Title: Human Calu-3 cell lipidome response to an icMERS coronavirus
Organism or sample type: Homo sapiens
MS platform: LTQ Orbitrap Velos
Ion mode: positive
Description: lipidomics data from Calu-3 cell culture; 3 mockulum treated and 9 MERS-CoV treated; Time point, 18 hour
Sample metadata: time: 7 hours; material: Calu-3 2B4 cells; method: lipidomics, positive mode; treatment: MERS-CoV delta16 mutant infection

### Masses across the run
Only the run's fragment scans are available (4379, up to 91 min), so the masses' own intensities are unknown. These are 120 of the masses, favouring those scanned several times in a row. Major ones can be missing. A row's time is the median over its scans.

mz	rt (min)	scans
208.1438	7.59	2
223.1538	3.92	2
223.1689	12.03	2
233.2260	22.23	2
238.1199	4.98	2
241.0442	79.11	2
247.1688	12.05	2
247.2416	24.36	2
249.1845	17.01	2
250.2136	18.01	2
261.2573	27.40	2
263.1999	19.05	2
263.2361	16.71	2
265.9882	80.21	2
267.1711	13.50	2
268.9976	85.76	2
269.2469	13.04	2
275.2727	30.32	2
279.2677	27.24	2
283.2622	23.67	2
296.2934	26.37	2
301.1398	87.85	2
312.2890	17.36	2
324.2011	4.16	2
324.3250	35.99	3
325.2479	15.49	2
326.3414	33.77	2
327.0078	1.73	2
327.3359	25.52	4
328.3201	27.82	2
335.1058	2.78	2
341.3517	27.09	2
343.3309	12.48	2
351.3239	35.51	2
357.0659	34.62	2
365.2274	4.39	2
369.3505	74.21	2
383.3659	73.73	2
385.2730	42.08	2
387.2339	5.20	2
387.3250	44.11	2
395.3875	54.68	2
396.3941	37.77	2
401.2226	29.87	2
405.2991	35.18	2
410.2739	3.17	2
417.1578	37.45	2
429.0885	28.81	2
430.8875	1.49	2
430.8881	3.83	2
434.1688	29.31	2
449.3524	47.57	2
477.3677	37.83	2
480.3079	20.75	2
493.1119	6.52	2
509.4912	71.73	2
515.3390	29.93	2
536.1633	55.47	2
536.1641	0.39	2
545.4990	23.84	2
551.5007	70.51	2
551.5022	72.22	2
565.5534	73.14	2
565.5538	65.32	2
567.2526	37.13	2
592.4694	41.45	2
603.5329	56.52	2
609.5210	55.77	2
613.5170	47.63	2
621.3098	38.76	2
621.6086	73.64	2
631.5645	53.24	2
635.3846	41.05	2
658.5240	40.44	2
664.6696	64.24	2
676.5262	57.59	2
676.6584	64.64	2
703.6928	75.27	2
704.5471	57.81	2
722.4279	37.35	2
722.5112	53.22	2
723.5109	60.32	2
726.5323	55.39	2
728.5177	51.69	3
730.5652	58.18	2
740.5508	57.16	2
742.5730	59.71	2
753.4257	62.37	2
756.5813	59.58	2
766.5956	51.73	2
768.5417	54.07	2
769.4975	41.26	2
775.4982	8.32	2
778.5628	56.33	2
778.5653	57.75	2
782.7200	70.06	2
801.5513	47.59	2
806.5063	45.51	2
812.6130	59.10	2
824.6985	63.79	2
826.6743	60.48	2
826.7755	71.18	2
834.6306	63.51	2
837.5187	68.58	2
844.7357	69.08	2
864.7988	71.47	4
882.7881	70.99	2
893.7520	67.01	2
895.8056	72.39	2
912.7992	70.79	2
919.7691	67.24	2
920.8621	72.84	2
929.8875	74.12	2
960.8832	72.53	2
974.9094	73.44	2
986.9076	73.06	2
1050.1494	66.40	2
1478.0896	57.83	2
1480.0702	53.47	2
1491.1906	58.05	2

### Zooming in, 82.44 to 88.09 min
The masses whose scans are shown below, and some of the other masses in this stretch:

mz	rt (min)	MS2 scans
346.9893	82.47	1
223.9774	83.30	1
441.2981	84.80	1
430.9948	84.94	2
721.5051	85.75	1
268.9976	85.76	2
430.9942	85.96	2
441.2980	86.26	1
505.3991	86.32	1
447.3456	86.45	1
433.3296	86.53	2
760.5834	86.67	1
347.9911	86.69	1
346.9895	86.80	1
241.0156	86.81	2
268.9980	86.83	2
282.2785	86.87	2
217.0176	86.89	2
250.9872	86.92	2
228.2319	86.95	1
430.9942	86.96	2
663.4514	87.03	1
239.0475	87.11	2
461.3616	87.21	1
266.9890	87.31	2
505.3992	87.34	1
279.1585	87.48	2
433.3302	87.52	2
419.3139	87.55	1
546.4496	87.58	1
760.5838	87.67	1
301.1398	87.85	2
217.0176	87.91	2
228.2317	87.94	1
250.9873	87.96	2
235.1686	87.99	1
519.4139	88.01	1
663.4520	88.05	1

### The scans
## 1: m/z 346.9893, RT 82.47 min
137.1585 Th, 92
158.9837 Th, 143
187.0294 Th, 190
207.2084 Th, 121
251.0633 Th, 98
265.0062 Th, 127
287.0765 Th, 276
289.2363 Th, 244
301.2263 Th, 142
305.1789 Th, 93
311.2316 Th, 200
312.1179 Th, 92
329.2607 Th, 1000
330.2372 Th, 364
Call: No confident formula. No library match.

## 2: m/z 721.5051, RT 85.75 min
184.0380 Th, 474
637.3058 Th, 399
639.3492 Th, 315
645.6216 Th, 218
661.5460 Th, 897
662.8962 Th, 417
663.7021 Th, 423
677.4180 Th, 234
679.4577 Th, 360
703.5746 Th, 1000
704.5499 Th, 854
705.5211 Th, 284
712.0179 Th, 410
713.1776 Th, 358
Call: Precursor loses C3H6 to 679.4577. No confident formula. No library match.

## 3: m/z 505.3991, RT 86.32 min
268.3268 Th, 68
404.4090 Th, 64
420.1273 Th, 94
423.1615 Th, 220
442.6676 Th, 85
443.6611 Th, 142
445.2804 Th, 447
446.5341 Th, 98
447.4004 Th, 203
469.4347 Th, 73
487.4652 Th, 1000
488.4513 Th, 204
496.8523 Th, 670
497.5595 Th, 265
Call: Best ion formula, uncertain: C30H53N2O4+. This scan alone may not settle the call. Much of the strong signal is not assigned to this ion.

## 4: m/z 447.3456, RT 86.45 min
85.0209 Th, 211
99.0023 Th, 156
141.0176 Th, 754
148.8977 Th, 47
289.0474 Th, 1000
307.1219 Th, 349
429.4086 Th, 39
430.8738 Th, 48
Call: Best ion formula, uncertain: C28H47O4+. This scan alone may not settle the call. Much of the strong signal is not assigned to this ion.

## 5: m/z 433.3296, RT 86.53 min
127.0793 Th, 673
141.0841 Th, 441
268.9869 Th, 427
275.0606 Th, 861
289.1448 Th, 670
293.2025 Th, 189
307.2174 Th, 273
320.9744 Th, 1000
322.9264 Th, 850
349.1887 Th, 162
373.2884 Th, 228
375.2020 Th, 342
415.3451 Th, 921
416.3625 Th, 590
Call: Best ion formula, uncertain: C27H45O4+. This scan alone may not settle the call. Much of the strong signal is not assigned to this ion.

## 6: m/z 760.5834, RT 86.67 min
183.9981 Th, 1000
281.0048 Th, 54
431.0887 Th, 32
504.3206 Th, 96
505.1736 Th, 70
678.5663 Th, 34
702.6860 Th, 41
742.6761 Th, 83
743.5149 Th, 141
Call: The ion is C42H83NO8P+. This scan alone may not settle the call. Much of the strong signal is not assigned to this ion.

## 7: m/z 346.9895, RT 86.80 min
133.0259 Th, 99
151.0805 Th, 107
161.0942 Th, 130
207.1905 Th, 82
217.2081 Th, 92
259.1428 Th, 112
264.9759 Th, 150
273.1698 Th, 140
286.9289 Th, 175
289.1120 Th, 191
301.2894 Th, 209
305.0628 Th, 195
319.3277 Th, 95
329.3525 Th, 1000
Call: Best ion formula, uncertain: C6H14NaO11P2+.

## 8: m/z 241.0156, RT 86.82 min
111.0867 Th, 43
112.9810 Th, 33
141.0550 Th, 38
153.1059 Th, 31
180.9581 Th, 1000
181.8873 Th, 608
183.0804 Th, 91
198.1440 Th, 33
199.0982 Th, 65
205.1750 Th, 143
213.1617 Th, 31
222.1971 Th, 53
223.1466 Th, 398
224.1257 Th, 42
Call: Likely inorganic or metal-containing ion. This scan alone may not settle the call. Confidence 0.78.

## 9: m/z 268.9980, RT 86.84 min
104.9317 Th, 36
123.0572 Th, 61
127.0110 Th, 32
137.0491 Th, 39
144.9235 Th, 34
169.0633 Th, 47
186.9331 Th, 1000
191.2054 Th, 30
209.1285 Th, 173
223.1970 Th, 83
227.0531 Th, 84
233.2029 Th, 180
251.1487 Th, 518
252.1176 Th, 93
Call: Reads as salt cluster ion (C6H9O6Na4+). This scan alone may not settle the call. Confidence 0.95.

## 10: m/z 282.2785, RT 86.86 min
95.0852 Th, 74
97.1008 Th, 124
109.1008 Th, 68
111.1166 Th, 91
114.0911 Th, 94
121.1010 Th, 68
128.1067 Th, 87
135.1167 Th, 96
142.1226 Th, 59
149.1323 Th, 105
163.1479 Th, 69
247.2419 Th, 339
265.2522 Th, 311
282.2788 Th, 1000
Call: Tentatively the lipid FA 18:1 amide (C18H35NO, [M+H]+). Confidence 0.61.
Peak formulas, by exact mass: m/z 95.0852 C7H11+; m/z 97.1008 C7H13+; m/z 109.1008 C8H13+; m/z 111.1166 C8H15+; m/z 114.0911 C6H12NO+; m/z 121.1010 C9H13+; m/z 128.1067 C7H14NO+; m/z 135.1167 C10H15+; m/z 142.1226 C8H16NO+; m/z 149.1323 C11H17+; m/z 247.2419 C18H31+ (loss of H2O + NH3); m/z 265.2522 C18H33O+ (loss of NH3); m/z 282.2788 C18H36NO+ (precursor)

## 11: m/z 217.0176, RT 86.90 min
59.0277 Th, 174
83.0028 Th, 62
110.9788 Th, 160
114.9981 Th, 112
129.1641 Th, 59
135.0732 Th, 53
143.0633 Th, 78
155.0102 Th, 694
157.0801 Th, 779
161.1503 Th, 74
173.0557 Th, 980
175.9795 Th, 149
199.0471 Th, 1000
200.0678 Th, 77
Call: No confident formula. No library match.

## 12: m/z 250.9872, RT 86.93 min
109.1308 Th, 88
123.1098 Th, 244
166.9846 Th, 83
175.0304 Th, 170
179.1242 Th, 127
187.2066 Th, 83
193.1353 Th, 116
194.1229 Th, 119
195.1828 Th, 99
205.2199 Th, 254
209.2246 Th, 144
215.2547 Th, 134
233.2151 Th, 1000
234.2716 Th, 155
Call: Likely inorganic or metal-containing ion. This scan alone may not settle the call. Confidence 0.78.

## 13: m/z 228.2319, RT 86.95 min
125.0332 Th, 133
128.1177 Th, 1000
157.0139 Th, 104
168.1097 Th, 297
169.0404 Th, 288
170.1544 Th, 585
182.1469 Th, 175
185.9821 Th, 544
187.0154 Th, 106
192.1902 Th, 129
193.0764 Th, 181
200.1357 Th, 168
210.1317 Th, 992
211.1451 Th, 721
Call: Best ion formula, uncertain: C14H30NO+. This scan alone may not settle the call.

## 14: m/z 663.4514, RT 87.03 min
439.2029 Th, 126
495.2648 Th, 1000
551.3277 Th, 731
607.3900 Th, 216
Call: Tentatively Tris(2,4-di-tert-butylphenyl)phosphate, CC(C)(C)c1ccc(OP(=O)(Oc2ccc(C(C)(C)C)cc2C(C)(C)C)Oc2ccc(C(C)(C)C)cc2C(C)(C)C)c(C(C)(C)C)c1 (C42H63O4P, [M+H]+). Confidence 0.54. Likely class: Organic phosphoric acids and derivatives.
Ranked candidates for C42H63O4P [M+H]+: Tris(2,4-di-tert-butylphenyl)phosphate, CC(C)(C)c1ccc(OP(=O)(Oc2ccc(C(C)(C)C)cc2C(C)(C)C)Oc2ccc(C(C)(C)C)cc2C(C)(C)C)c(C(C)(C)C)c1 0.54; tris(3,5-ditert-butylphenyl) phosphate, CC(C)(C)c1cc(OP(=O)(Oc2cc(C(C)(C)C)cc(C(C)(C)C)c2)Oc2cc(C(C)(C)C)cc(C(C)(C)C)c2)cc(C(C)(C)C)c1 0.04; other 0.42
Peak formulas, by exact mass: m/z 439.2029 C26H32O4P+; m/z 495.2648 C30H40O4P+; m/z 551.3277 C34H48O4P+; m/z 607.3900 C38H56O4P+ (loss of C4H8)

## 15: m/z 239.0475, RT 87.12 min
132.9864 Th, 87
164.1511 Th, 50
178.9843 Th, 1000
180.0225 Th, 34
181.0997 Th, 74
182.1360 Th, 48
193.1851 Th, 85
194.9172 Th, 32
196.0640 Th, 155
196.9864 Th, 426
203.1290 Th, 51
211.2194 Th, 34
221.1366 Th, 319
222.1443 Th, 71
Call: Likely inorganic or metal-containing ion. Confidence 0.80.

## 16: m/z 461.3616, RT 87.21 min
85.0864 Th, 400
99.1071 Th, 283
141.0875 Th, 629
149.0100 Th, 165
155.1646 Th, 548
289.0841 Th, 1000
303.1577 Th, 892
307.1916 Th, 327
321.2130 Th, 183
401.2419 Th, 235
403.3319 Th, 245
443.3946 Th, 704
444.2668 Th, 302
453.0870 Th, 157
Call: Best ion formula, uncertain: C29H49O4+. This scan alone may not settle the call. Much of the strong signal is not assigned to this ion.

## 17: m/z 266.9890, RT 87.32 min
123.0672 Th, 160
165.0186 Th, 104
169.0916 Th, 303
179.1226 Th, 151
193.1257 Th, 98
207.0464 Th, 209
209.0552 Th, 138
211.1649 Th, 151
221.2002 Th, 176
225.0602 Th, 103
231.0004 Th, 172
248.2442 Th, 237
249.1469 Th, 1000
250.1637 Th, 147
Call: Likely inorganic or metal-containing ion. This scan alone may not settle the call. Confidence 0.78.

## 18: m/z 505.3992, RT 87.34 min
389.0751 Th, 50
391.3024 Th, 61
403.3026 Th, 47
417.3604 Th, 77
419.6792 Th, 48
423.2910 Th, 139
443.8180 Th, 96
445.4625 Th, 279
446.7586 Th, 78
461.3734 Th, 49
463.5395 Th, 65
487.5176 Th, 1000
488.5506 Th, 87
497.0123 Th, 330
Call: Best ion formula, uncertain: C30H53N2O4+. This scan alone may not settle the call. Much of the strong signal is not assigned to this ion.

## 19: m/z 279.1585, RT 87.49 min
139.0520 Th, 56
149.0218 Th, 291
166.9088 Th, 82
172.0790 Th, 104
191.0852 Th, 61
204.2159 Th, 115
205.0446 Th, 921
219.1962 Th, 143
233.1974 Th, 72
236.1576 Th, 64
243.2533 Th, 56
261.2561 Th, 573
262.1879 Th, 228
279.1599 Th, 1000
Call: The ion is C16H23O4+. This scan alone may not settle the call. Much of the strong signal is not assigned to this ion.

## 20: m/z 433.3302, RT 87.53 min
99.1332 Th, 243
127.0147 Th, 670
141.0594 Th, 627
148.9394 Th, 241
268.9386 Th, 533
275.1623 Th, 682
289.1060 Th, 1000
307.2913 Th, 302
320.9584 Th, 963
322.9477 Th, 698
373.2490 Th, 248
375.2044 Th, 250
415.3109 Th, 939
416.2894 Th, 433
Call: Best ion formula, uncertain: C27H45O4+. Much of the strong signal is not assigned to this ion.

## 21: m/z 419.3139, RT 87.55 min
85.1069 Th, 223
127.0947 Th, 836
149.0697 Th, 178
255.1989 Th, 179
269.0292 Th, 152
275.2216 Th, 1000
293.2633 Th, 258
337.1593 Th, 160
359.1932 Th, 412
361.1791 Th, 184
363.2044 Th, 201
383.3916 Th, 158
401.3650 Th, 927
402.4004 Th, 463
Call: Best ion formula, uncertain: C26H43O4+. This scan alone may not settle the call.

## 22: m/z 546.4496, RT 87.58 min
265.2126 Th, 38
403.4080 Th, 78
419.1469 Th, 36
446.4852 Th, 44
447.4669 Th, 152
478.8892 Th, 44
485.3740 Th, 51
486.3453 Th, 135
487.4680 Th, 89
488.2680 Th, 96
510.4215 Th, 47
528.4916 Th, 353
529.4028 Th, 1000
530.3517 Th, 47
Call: Best ion formula, uncertain: C34H60NO4+. This scan alone may not settle the call. Much of the strong signal is not assigned to this ion.

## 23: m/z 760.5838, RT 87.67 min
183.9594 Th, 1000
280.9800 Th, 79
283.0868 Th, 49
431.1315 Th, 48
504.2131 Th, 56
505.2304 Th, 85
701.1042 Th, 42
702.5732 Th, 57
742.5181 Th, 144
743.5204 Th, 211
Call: Best ion formula, uncertain: C42H83NO8P+. This scan alone may not settle the call. Much of the strong signal is not assigned to this ion.

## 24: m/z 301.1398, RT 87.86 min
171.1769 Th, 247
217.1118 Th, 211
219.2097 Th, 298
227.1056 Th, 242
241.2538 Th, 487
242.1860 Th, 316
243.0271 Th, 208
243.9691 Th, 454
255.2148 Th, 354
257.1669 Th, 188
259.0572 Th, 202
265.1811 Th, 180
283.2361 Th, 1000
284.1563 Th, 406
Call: Best ion formula, uncertain: C16H22NaO4+. This ion alone may not settle the call.

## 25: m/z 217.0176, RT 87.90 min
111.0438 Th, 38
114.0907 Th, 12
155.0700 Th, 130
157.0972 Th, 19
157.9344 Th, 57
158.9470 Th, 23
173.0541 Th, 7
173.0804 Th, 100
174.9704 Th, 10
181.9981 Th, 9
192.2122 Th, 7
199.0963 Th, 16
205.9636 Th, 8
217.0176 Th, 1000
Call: Low-mass fragments fit 111.0438 C6H7O2+. No confident formula. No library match.

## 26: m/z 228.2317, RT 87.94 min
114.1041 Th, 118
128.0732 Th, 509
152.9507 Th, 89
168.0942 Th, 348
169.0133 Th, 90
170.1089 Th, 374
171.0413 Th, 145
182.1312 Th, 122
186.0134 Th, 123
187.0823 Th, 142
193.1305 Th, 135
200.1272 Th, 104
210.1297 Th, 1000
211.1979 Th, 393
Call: Best ion formula, uncertain: C14H30NO+. This scan alone may not settle the call. Much of the strong signal is not assigned to this ion.

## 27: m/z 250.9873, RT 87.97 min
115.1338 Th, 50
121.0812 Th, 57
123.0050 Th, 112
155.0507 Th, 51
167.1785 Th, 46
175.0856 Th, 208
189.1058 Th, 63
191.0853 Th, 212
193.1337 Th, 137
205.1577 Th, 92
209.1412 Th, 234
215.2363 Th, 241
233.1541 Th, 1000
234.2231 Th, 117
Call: Likely inorganic or metal-containing ion. This scan alone may not settle the call. Confidence 0.78.

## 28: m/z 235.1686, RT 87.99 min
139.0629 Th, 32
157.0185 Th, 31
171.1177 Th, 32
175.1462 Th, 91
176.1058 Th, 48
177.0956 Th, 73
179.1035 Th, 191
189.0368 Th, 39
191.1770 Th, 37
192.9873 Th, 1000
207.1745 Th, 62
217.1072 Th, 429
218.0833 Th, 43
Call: Best ion formula, uncertain: C15H23O2+. Much of the strong signal is not assigned to this ion.

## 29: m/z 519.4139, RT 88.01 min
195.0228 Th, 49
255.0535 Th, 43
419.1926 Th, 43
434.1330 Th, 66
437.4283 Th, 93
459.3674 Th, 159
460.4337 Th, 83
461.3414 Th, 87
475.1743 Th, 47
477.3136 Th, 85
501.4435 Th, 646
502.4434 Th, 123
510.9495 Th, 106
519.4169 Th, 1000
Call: Best ion formula, uncertain: C31H55N2O4+. This scan alone may not settle the call.

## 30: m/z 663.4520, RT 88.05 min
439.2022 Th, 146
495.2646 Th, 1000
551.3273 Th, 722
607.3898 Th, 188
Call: Tentatively Tris(2,4-di-tert-butylphenyl)phosphate, CC(C)(C)c1ccc(OP(=O)(Oc2ccc(C(C)(C)C)cc2C(C)(C)C)Oc2ccc(C(C)(C)C)cc2C(C)(C)C)c(C(C)(C)C)c1 (C42H63O4P, [M+H]+). Confidence 0.54. Likely class: Organic phosphoric acids and derivatives.
Ranked candidates for C42H63O4P [M+H]+: Tris(2,4-di-tert-butylphenyl)phosphate, CC(C)(C)c1ccc(OP(=O)(Oc2ccc(C(C)(C)C)cc2C(C)(C)C)Oc2ccc(C(C)(C)C)cc2C(C)(C)C)c(C(C)(C)C)c1 0.54; tris(3,5-ditert-butylphenyl) phosphate, CC(C)(C)c1cc(OP(=O)(Oc2cc(C(C)(C)C)cc(C(C)(C)C)c2)Oc2cc(C(C)(C)C)cc(C(C)(C)C)c2)cc(C(C)(C)C)c1 0.04; other 0.42
Peak formulas, by exact mass: m/z 439.2022 C26H32O4P+; m/z 495.2646 C30H40O4P+; m/z 551.3273 C34H48O4P+; m/z 607.3898 C38H56O4P+ (loss of C4H8)

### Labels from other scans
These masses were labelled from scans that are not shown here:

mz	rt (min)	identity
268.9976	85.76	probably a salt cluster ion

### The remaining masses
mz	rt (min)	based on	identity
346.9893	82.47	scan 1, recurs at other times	unknown (perhaps background, or a peak's tail)
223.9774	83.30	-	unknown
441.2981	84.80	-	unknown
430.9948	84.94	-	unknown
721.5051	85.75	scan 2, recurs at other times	unknown (perhaps background, or a peak's tail)
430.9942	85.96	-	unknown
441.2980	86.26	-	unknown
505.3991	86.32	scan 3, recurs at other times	tentatively C30H53N2O4+ (the spectrum may be mixed) (perhaps background, or a peak's tail)
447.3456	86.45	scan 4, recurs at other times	tentatively C28H47O4+ (the spectrum may be mixed) (perhaps background, or a peak's tail)
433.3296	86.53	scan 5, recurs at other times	tentatively C27H45O4+ (the spectrum may be mixed) (perhaps background, or a peak's tail)
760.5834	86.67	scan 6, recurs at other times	probably C42H83NO8P+ (the spectrum may be mixed) (perhaps background, or a peak's tail)
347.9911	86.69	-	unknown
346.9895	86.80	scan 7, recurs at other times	tentatively C6H14NaO11P2+ (perhaps background, or a peak's tail)
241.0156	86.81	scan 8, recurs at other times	probably an inorganic or metal-containing ion (perhaps background, or a peak's tail)
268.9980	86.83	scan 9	probably a salt cluster ion
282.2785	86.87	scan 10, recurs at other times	tentatively FA 18:1 amide, C18H35NO [M+H]+, usually a lab contaminant (perhaps background, or a peak's tail)
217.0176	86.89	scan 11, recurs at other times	unknown (perhaps background, or a peak's tail)
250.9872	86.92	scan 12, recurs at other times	probably an inorganic or metal-containing ion (perhaps background, or a peak's tail)
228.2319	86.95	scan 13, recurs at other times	tentatively C14H30NO+ (perhaps background, or a peak's tail)
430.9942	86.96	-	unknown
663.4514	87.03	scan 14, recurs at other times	tentatively Tris(2,4-di-tert-butylphenyl)phosphate, C42H63O4P [M+H]+, usually a lab contaminant (perhaps background, or a peak's tail)
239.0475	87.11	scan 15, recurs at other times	probably an inorganic or metal-containing ion (perhaps background, or a peak's tail)
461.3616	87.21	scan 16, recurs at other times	tentatively C29H49O4+ (the spectrum may be mixed) (perhaps background, or a peak's tail)
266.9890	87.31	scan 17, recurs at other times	probably an inorganic or metal-containing ion (perhaps background, or a peak's tail)
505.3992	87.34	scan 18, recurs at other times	tentatively C30H53N2O4+ (the spectrum may be mixed) (perhaps background, or a peak's tail)
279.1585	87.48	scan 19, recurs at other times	probably C16H23O4+ (the spectrum may be mixed) (perhaps background, or a peak's tail)
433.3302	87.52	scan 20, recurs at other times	tentatively C27H45O4+ (the spectrum may be mixed) (perhaps background, or a peak's tail)
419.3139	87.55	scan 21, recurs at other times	tentatively C26H43O4+ (perhaps background, or a peak's tail)
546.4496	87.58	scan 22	tentatively C34H60NO4+ (the spectrum may be mixed)
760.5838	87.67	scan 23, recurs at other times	tentatively C42H83NO8P+ (the spectrum may be mixed) (perhaps background, or a peak's tail)
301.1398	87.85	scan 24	tentatively C16H22NaO4+
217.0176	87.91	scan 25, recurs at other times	unknown (perhaps background, or a peak's tail)
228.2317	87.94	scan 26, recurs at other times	tentatively C14H30NO+ (the spectrum may be mixed) (perhaps background, or a peak's tail)
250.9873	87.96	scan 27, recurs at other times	probably an inorganic or metal-containing ion (perhaps background, or a peak's tail)
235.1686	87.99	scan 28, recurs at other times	tentatively C15H23O2+ (the spectrum may be mixed) (perhaps background, or a peak's tail)
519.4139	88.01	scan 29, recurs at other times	tentatively C31H55N2O4+ (perhaps background, or a peak's tail)
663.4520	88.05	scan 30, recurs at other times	tentatively Tris(2,4-di-tert-butylphenyl)phosphate, C42H63O4P [M+H]+, usually a lab contaminant (perhaps background, or a peak's tail)